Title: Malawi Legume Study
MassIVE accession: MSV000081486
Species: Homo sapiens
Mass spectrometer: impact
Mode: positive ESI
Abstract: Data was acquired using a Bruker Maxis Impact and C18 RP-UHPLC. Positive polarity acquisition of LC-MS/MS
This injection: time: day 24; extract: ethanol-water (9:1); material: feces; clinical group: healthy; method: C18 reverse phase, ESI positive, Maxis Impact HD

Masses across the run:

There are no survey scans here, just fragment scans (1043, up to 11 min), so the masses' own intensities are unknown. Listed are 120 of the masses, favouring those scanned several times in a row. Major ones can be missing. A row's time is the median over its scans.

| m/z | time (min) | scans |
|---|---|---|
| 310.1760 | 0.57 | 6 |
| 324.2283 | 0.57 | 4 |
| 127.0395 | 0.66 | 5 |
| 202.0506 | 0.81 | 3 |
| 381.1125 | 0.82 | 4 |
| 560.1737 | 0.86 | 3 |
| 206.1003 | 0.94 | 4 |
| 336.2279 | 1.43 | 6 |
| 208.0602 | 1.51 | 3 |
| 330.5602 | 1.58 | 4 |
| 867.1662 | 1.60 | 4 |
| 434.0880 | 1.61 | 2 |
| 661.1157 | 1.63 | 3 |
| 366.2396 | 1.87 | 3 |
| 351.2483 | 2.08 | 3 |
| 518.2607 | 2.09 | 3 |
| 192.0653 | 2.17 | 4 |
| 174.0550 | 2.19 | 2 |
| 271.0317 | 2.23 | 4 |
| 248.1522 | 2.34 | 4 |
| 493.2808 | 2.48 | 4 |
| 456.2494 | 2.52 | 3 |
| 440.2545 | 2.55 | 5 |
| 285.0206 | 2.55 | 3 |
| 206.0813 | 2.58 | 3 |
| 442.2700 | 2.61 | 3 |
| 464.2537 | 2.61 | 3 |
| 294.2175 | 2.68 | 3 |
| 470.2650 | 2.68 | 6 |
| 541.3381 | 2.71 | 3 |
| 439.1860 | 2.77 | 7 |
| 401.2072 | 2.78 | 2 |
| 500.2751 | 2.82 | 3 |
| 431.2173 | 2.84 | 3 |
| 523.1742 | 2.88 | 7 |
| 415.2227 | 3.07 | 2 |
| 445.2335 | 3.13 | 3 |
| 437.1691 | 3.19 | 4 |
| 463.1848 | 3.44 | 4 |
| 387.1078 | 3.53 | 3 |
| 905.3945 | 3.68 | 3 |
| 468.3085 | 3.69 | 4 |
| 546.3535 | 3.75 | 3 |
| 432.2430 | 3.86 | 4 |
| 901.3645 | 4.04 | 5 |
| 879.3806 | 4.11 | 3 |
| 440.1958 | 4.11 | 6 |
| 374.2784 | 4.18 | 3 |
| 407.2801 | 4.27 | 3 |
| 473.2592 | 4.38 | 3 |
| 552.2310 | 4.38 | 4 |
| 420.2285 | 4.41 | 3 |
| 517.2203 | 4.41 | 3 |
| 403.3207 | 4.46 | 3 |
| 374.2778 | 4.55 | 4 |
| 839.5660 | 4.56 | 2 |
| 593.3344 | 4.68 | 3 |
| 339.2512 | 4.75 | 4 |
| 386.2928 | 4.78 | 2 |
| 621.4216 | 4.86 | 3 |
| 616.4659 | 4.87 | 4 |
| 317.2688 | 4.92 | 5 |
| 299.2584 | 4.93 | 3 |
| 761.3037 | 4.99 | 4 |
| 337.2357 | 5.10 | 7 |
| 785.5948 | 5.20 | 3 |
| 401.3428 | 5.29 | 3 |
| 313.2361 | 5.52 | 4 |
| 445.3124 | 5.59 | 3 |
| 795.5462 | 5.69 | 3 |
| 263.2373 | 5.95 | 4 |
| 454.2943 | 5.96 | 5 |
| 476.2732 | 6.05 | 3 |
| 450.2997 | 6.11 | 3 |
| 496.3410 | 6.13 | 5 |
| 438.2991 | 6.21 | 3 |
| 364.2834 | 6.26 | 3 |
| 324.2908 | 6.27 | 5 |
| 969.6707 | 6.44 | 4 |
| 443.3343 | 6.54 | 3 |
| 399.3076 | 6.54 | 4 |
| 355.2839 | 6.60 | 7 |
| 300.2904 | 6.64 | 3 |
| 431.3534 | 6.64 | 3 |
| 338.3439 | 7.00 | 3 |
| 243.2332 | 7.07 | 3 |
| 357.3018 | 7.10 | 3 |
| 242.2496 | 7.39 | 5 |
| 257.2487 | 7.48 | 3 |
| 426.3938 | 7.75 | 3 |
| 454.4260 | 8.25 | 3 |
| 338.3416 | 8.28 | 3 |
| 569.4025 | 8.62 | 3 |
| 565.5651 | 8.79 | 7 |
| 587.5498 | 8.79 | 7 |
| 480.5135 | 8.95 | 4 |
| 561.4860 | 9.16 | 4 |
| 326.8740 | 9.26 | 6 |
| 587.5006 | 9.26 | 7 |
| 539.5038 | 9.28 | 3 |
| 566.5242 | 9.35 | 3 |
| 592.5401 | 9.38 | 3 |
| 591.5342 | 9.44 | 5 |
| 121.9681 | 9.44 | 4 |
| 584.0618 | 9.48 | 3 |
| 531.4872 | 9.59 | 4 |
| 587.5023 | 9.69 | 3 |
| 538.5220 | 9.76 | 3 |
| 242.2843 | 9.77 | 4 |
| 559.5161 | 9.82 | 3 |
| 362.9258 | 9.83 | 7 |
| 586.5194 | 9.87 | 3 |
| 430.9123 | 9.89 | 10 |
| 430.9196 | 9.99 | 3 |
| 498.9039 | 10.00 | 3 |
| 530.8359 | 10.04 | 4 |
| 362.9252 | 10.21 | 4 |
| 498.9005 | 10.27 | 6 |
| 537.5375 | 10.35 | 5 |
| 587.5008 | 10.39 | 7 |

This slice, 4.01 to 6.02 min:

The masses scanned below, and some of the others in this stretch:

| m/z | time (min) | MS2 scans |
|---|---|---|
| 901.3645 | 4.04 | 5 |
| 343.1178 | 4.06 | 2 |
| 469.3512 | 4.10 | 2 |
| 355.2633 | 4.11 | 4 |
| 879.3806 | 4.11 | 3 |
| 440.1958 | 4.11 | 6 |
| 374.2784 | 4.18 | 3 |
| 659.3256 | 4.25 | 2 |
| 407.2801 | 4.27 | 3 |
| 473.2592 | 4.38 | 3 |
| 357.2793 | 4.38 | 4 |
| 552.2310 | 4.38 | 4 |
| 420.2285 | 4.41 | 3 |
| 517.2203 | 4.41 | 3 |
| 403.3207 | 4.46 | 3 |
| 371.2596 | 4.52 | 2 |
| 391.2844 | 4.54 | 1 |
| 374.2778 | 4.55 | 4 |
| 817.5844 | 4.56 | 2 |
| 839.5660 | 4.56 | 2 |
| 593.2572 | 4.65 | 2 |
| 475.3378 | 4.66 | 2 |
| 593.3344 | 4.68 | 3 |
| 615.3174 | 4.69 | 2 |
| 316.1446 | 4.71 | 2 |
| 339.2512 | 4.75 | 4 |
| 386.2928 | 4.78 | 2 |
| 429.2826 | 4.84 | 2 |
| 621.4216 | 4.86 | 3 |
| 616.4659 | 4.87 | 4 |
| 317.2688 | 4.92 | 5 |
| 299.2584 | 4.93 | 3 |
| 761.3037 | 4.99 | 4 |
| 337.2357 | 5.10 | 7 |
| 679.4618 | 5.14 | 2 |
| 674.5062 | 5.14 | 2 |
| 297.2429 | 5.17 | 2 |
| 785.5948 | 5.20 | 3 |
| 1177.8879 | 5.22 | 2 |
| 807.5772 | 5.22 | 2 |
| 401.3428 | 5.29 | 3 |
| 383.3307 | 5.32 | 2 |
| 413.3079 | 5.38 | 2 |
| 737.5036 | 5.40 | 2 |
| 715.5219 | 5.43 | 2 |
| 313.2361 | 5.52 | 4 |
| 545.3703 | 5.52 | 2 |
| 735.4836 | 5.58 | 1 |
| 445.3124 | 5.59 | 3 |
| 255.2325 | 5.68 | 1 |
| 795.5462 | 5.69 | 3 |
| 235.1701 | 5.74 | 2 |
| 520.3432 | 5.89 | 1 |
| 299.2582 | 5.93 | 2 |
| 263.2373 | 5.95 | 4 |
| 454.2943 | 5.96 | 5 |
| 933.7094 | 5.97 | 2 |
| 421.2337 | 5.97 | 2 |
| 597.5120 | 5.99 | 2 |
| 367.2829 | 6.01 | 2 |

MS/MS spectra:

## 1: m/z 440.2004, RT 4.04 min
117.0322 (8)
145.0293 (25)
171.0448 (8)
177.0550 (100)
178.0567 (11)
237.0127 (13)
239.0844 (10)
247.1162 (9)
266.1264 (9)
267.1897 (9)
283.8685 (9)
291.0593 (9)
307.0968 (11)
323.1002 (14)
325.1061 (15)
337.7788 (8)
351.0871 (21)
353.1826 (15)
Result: No formula scored well. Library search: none.

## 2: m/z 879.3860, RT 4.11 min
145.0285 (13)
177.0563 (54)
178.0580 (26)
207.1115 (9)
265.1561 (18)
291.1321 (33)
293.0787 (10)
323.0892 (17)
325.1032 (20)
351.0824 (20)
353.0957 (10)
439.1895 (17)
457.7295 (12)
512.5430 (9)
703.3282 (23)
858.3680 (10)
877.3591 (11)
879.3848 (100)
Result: Likely formula C48H54N4O12 ([M+H]+, ion C48H55N4O12+). A better scan would help confirm this.
Peaks:
  879.3848 C48H55N4O12+ (precursor)
  265.1561 C14H21N2O3+
  207.1115 C11H15N2O2+
  145.0285 C9H5O2+

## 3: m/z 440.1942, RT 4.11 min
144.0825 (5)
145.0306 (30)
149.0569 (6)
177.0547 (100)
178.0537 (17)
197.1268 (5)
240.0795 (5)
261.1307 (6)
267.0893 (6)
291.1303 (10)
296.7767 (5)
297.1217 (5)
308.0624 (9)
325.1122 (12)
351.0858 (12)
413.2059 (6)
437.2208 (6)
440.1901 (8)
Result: Best ion formula, uncertain: C21H30NO9+. A better scan would help confirm this.
Peaks:
  440.1901 C21H30NO9+ (precursor)
  240.0795 C18H10N+
  177.0547 C10H9O3+

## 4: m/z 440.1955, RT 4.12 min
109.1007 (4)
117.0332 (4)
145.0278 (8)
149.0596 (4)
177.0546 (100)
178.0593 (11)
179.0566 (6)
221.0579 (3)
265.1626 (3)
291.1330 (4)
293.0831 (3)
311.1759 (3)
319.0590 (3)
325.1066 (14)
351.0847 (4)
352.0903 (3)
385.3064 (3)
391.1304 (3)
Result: Best ion formula, uncertain: C21H30NO9+. A better scan would help confirm this.
Peaks:
  325.1066 C19H17O5+
  177.0546 C10H9O3+
  149.0596 C9H9O2+
  145.0278 C9H5O2+
  109.1007 C8H13+

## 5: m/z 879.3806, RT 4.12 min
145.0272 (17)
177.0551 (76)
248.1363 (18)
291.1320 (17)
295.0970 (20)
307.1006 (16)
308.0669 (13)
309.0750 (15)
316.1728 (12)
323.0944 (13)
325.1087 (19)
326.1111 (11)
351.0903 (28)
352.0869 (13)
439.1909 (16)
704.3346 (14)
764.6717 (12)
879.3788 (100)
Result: Likely formula C48H54N4O12 ([M+H]+, ion C48H55N4O12+). A better scan would help confirm this.
Peaks:
  879.3788 C48H55N4O12+ (precursor)
  316.1728 C10H26N3O8+
  308.0669 C16H10N3O4+
  177.0551 C10H9O3+

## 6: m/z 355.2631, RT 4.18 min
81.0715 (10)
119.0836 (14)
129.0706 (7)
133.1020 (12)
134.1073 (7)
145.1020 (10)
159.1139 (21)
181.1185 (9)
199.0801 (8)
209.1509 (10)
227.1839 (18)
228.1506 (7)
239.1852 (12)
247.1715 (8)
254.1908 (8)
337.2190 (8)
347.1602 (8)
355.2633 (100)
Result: Best ion formula, uncertain: C24H35O2+.

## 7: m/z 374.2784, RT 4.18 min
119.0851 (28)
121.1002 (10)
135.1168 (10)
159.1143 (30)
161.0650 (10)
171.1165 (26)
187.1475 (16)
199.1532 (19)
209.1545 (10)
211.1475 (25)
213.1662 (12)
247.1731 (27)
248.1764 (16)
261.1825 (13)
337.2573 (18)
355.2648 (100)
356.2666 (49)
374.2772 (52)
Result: Small ions: 135.1168 C10H15+. No formula scored well. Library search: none.

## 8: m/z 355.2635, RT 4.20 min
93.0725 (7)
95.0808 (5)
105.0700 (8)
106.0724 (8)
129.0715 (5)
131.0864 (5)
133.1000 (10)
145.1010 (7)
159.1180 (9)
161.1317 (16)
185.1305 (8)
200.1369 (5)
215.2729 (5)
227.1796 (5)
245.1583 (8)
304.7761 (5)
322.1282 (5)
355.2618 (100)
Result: Small ions: 159.1180 C12H15+, 145.1010 C11H13+, 131.0864 C10H11+, 105.0700 C8H9+. No formula scored well. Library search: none.

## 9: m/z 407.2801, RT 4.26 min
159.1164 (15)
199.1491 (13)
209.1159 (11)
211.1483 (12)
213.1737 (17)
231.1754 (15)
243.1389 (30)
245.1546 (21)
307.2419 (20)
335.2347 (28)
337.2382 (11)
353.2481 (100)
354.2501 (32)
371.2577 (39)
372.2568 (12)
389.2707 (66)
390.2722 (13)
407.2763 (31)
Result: [M+H]+ of C24H38O5; best candidate, uncertain: 3-alpha-7-beta-12-keto, CC(CCC(=O)O)C1CCC2C3C(O)CC4CC(O)CCC4(C)C3CC(=O)C12C. Likely class: Steroids and steroid derivatives.
Peaks:
  407.2763 C24H39O5+ (precursor)
  389.2707 C24H37O4+ (loss of H2O)
  371.2577 C24H35O3+ (loss of 2 H2O)
  353.2481 C24H33O2+ (loss of 3 H2O)
  337.2382 C20H33O4+ (loss of C4H6O)
  335.2347 C24H31O+
  307.2419 C23H31+
  245.1546 C16H21O2+ (loss of C8H18O3)
  231.1754 C16H23O+ (loss of C8H16O4)
  211.1483 C16H19+
  209.1159 C12H17O3+ (loss of C12H22O2)
  199.1491 C15H19+
  159.1164 C12H15+
Chance of each structure for C24H38O5 [M+H]+:
  3-alpha-7-beta-12-keto, CC(CCC(=O)O)C1CCC2C3C(O)CC4CC(O)CCC4(C)C3CC(=O)C12C 0.54
  3alpha,12beta-Dihydroxy-11-oxo-5beta-cholan-24-oic Acid, CC(CCC(=O)O)C1CCC2C3CCC4CC(O)CCC4(C)C3C(=O)C(O)C12C 0.05
  CC(CCC(=O)O)C1CC(=O)C2C3CCC4CC(O)CCC4(C)C3CC(O)C12C 0.04
  something else 0.37

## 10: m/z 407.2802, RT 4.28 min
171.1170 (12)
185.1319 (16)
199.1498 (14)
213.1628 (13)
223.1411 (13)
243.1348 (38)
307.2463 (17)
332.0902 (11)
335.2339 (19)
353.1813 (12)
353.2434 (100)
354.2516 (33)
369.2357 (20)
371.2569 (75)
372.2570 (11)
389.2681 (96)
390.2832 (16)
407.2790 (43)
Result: Ion formula C24H39O5+; adduct and structure open. A better scan would help confirm this.

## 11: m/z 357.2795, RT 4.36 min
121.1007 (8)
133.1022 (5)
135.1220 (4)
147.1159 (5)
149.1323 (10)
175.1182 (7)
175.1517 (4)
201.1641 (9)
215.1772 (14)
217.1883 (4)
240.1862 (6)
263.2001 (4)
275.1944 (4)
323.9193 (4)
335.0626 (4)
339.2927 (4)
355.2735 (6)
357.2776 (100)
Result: Best ion formula, uncertain: C24H37O2+.

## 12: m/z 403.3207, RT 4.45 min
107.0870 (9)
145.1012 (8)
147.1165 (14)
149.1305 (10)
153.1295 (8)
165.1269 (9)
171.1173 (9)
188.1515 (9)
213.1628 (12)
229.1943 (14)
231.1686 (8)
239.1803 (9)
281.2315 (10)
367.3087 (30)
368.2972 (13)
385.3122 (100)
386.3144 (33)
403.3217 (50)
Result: Ion formula C26H43O3+; adduct and structure open.
Peaks:
  403.3217 C26H43O3+ (precursor)
  385.3122 C26H41O2+ (loss of H2O)
  229.1943 C17H25+ (loss of C9H18O3)
  213.1628 C16H21+ (loss of C10H22O3)
  171.1173 C13H15+
  165.1269 C11H17O+
  147.1165 C11H15+
  145.1012 C11H13+

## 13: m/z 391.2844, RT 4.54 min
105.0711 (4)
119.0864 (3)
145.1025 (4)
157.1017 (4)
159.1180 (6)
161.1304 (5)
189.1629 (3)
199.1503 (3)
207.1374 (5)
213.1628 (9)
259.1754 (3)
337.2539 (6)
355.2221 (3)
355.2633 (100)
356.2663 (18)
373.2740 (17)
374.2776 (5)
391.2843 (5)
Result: Ion formula C24H39O4+; adduct and structure open. Likely class: Steroids and steroid derivatives.
Peaks:
  391.2843 C24H39O4+ (precursor)
  373.2740 C24H37O3+ (loss of H2O)
  355.2633 C24H35O2+ (loss of 2 H2O)
  337.2539 C24H33O+ (loss of 3 H2O)
  213.1628 C16H21+ (loss of C8H18O4)
  207.1374 C13H19O2+ (loss of C11H20O2)
  159.1180 C12H15+
  105.0711 C8H9+

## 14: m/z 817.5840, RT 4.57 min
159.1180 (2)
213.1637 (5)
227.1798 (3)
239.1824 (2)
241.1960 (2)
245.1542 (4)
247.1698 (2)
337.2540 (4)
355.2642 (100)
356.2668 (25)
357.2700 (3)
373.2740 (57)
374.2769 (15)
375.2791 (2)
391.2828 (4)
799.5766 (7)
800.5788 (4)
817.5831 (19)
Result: Ion formula C48H81O10+; adduct and structure open. Likely class: Steroids and steroid derivatives.
Peaks:
  817.5831 C48H81O10+ (precursor)
  799.5766 C48H79O9+ (loss of H2O)
  373.2740 C24H37O3+
  355.2642 C24H35O2+
  213.1637 C16H21+

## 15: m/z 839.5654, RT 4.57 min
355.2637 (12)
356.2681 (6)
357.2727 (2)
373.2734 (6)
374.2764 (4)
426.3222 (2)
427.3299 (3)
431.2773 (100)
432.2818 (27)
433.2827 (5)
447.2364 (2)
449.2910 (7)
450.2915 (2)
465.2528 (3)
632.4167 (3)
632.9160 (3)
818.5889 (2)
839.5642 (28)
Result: Ion formula C48H80NaO10+; adduct and structure open. Likely class: Steroids and steroid derivatives.

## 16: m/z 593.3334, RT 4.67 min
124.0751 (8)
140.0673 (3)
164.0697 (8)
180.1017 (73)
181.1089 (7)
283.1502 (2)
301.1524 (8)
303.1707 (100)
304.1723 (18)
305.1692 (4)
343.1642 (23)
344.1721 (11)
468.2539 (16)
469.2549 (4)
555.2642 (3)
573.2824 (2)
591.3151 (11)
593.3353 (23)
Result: Likely formula C33H44N4O6 ([M+H]+, ion C33H45N4O6+). Likely class: Tetrapyrroles and derivatives.
Peaks:
  593.3353 C33H45N4O6+ (precursor)
  468.2539 C31H34NO3+
  343.1642 C19H23N2O4+
  303.1707 C17H23N2O3+
  181.1089 C8H13N4O+
  180.1017 C10H14NO2+
  164.0697 C9H10NO2+
  124.0751 C7H10NO+
Chance of each structure for C33H44N4O6 [M+H]+:
  Urobilinogen, CCC1=C(C)C(Cc2[nH]c(Cc3[nH]c(CC4NC(=O)C(C)=C4CC)c(C)c3CCC(=O)O)c(CCC(=O)O)c2C)NC1=O 0.47
  CCC1=C(C)C(Cc2[nH]c(Cc3[nH]c(CC4NC(=O)C(CC)=C4C)c(C)c3CCC(=O)O)c(CCC(=O)O)c2C)NC1=O 0.14
  something else 0.39

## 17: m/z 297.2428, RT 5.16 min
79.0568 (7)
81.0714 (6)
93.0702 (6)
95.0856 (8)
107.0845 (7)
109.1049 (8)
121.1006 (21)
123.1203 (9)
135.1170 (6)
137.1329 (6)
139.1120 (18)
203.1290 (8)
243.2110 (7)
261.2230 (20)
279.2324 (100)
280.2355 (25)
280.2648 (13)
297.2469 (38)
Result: Ion formula C18H33O3+; adduct and structure open.
Peaks:
  279.2324 C18H31O2+ (loss of H2O)
  261.2230 C18H29O+ (loss of 2 H2O)
  243.2110 C18H27+ (loss of 3 H2O)
  139.1120 C9H15O+ (loss of C9H18O2)
  137.1329 C10H17+ (loss of C8H16O3)
  135.1170 C10H15+ (loss of C8H18O3)
  121.1006 C9H13+ (loss of C9H20O3)
  107.0845 C8H11+ (loss of C10H22O3)
  95.0856 C7H11+
  93.0702 C7H9+

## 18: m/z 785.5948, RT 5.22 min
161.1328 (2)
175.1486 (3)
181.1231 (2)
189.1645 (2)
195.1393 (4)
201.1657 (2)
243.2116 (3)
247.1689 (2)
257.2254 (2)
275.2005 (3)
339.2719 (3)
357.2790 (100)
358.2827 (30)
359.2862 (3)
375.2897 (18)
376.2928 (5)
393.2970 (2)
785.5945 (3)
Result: Ion formula C48H81O8+; adduct and structure open. Likely class: Steroids and steroid derivatives.
Peaks:
  785.5945 C48H81O8+ (precursor)
  375.2897 C24H39O3+
  357.2790 C24H37O2+
  195.1393 C12H19O2+

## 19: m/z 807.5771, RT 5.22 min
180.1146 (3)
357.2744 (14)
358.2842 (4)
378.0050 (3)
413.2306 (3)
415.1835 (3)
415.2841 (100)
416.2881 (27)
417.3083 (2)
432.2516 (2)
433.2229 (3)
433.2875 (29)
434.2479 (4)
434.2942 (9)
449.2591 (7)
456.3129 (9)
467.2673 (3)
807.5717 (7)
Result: Ion formula C48H80NaO8+; adduct and structure open. Likely class: Steroids and steroid derivatives.
Peaks:
  807.5717 C48H80NaO8+ (precursor)
  357.2744 C22H38NaO2+

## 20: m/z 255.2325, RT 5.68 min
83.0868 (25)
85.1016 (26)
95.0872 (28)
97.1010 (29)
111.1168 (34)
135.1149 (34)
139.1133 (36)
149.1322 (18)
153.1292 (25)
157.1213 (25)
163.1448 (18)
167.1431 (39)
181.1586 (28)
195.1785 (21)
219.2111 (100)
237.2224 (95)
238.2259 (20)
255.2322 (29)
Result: Ion formula C16H31O2+; adduct and structure open.
Peaks:
  255.2322 C16H31O2+ (precursor)
  237.2224 C16H29O+ (loss of H2O)
  219.2111 C16H27+ (loss of 2 H2O)
  181.1586 C12H21O+ (loss of C4H10O)
  167.1431 C11H19O+ (loss of C5H12O)
  157.1213 C9H17O2+ (loss of C7H14)
  111.1168 C8H15+ (loss of C8H16O2)
  97.1010 C7H13+ (loss of C9H18O2)
  85.1016 C6H13+ (loss of C10H18O2)
  83.0868 C6H11+ (loss of C10H20O2)

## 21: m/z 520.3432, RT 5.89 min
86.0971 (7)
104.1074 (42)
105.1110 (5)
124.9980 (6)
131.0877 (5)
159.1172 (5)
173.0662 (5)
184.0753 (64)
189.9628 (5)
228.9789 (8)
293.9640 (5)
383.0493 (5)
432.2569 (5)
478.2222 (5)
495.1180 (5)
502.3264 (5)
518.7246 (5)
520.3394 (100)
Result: Lipid: LPC 18:2 (C26H50NO7P, [M+H]+).
Peaks:
  520.3394 C26H51NO7P+ (precursor)
  502.3264 C26H49NO6P+ (loss of H2O)
  184.0753 C12H10NO+
  159.1172 C12H15+
  104.1074 C5H14NO+
  86.0971 C5H12N+

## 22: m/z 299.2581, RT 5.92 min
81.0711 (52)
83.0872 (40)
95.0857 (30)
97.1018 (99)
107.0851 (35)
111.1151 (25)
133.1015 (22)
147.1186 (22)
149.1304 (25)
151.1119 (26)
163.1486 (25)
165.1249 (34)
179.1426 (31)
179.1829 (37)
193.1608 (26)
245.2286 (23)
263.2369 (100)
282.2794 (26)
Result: Ion formula C18H35O3+; adduct and structure open.
Peaks:
  263.2369 C18H31O+ (loss of 2 H2O)
  163.1486 C12H19+
  151.1119 C10H15O+
  133.1015 C10H13+
  107.0851 C8H11+
  97.1018 C7H13+
  95.0857 C7H11+
  81.0711 C6H9+

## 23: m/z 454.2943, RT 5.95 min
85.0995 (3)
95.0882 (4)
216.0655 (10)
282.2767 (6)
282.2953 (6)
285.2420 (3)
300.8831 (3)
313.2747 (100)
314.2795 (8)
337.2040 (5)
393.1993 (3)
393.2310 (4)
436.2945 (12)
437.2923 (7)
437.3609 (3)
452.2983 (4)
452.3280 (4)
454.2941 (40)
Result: [M+H]+ of LPE 16:0, C21H44NO7P (rule-based lipid annotation).
Peaks:
  454.2941 C21H45NO7P+ (precursor)
  313.2747 C19H37O3+ (loss of C2H8NO4P)

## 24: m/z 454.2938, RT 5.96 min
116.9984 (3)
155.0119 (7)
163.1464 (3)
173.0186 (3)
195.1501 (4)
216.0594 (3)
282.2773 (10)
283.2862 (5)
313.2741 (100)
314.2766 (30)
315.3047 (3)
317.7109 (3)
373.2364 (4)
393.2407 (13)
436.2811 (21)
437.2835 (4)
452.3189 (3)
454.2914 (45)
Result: Lipid: LPE 16:0 (C21H44NO7P, [M+H]+).
Peaks:
  454.2914 C21H45NO7P+ (precursor)
  436.2811 C21H43NO6P+ (loss of H2O)
  393.2407 C19H38O6P+ (loss of C2H7NO)
  313.2741 C19H37O3+ (loss of C2H8NO4P)
  282.2773 C18H36NO+ (loss of C3H9O6P)

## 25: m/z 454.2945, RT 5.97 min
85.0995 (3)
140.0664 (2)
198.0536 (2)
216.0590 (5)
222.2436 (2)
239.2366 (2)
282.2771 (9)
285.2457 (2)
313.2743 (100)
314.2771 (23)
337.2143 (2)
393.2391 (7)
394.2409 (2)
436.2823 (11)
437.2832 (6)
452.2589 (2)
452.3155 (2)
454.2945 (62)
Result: lysophosphatidylethanolamine; LPE 16:0; C21H44NO7P; [M+H]+. The spectrum gives chain length, not branching or attachment site.
Peaks:
  454.2945 C21H45NO7P+ (precursor)
  436.2823 C21H43NO6P+ (loss of H2O)
  393.2391 C19H38O6P+ (loss of C2H7NO)
  313.2743 C19H37O3+ (loss of C2H8NO4P)
  282.2771 C18H36NO+ (loss of C3H9O6P)

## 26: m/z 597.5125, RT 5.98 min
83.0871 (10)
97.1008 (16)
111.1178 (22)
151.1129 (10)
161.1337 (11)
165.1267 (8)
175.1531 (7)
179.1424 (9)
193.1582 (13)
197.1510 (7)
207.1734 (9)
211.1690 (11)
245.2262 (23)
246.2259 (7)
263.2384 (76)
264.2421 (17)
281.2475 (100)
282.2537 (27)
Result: Ion formula C36H69O6+; adduct and structure open. Likely class: Fatty Acyls.
Peaks:
  281.2475 C18H33O2+
  263.2384 C18H31O+
  245.2262 C18H29+
  211.1690 C13H23O2+
  207.1734 C14H23O+
  193.1582 C13H21O+
  179.1424 C12H19O+
  165.1267 C11H17O+
  161.1337 C12H17+
  151.1129 C10H15O+
  111.1178 C8H15+
  97.1008 C7H13+

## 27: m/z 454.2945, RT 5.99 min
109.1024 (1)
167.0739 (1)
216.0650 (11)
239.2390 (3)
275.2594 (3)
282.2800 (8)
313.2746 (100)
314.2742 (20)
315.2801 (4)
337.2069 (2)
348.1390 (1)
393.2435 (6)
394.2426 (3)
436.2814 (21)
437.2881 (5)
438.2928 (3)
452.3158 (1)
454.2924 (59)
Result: [M+H]+ of LPE 16:0, C21H44NO7P (rule-based lipid annotation).
Peaks:
  454.2924 C21H45NO7P+ (precursor)
  436.2814 C21H43NO6P+ (loss of H2O)
  313.2746 C19H37O3+ (loss of C2H8NO4P)
  282.2800 C18H36NO+ (loss of C3H9O6P)

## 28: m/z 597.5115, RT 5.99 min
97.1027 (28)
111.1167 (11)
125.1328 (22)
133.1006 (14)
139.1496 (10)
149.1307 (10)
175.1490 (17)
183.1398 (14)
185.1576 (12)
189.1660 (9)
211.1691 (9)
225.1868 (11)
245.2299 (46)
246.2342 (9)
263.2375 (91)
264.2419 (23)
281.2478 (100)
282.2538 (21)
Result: Ion formula C36H69O6+; adduct and structure open. Likely class: Fatty Acyls.
Peaks:
  281.2478 C18H33O2+
  263.2375 C18H31O+
  225.1868 C14H25O2+
  211.1691 C13H23O2+
  175.1490 C13H19+
  133.1006 C10H13+
  125.1328 C9H17+
  111.1167 C8H15+

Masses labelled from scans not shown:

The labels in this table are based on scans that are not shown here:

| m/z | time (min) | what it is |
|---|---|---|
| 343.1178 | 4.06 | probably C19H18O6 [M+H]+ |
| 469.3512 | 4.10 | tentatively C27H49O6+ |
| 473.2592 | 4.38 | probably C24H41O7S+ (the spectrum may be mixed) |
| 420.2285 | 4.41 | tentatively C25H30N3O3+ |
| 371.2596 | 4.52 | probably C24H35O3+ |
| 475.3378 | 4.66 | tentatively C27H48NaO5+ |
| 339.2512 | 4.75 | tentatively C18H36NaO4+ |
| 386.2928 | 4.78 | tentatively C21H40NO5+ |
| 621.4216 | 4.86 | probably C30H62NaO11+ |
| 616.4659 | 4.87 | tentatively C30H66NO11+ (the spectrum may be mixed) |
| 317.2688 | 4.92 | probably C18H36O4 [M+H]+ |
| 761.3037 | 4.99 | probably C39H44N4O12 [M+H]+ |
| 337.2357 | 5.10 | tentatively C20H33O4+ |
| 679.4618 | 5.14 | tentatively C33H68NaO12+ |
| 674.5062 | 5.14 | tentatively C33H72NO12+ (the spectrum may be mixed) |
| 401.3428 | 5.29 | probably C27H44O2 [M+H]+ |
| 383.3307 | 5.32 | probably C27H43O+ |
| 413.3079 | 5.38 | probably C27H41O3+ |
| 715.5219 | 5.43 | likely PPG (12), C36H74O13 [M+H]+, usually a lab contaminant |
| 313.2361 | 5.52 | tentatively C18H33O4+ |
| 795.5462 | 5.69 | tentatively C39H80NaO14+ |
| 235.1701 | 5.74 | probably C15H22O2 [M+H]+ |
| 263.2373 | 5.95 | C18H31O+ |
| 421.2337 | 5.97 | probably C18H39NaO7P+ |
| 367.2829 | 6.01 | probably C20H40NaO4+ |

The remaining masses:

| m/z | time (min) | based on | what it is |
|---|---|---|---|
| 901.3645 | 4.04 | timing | probably [M+Na]+ of the molecule that gives 879.3806 (C48H54N4O12) |
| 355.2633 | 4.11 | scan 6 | tentatively C24H35O2+ |
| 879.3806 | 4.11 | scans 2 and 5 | probably C48H54N4O12 [M+H]+ |
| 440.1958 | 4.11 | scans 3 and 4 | tentatively C21H30NO9+ |
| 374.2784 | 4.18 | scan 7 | unknown |
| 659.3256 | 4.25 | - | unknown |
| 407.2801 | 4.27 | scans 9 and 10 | tentatively 3-alpha-7-beta-12-keto, C24H38O5 [M+H]+ |
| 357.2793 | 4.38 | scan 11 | tentatively C24H37O2+ |
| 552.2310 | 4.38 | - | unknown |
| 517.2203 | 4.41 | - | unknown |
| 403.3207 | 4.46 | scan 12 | C26H43O3+ |
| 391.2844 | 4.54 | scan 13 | C24H39O4+ |
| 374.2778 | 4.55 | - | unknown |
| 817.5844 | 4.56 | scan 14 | C48H81O10+ |
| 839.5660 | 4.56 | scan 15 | C48H80NaO10+ |
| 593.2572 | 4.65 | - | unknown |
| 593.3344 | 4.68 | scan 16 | probably C33H44N4O6 [M+H]+ |
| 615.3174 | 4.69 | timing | probably [M+Na]+ of the molecule that gives 593.3344 (C33H44N4O6) |
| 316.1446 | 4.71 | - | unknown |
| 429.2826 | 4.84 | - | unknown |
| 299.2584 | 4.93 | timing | probably [M+H-H2O]+ of the molecule that gives 317.2688 (C18H36O4) |
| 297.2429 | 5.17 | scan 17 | C18H33O3+ |
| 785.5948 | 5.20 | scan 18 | C48H81O8+ |
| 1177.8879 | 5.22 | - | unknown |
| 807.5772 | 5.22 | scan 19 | C48H80NaO8+ |
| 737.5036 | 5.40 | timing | probably [M+Na]+ of the molecule that gives 715.5219 (likely PPG (12)), usually a lab contaminant |
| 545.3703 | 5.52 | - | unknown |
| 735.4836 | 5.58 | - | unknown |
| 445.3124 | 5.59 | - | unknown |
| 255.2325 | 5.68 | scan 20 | C16H31O2+ |
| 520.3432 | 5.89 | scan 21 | LPC 18:2, C26H50NO7P [M+H]+ |
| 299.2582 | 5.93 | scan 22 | C18H35O3+ |
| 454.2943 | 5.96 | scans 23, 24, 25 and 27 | LPE 16:0, C21H44NO7P [M+H]+ |
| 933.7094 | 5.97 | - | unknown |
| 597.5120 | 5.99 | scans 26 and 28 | C36H69O6+ |

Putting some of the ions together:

- At 4.11 min, 2 masses probably come from one molecule, C48H54N4O12: 879.3806 [M+H]+ and 901.3645 [M+Na]+.
- At 4.68 min, 2 masses probably come from one molecule, C33H44N4O6: 593.3344 [M+H]+ and 615.3174 [M+Na]+.
- At 4.92 min, 2 masses probably come from one molecule, C18H36O4: 317.2688 [M+H]+ and 299.2584 [M+H-H2O]+.
- At 5.43 min, 2 masses probably come from one molecule, likely PPG (12) (C36H74O13), usually a lab contaminant: 715.5219 [M+H]+ and 737.5036 [M+Na]+.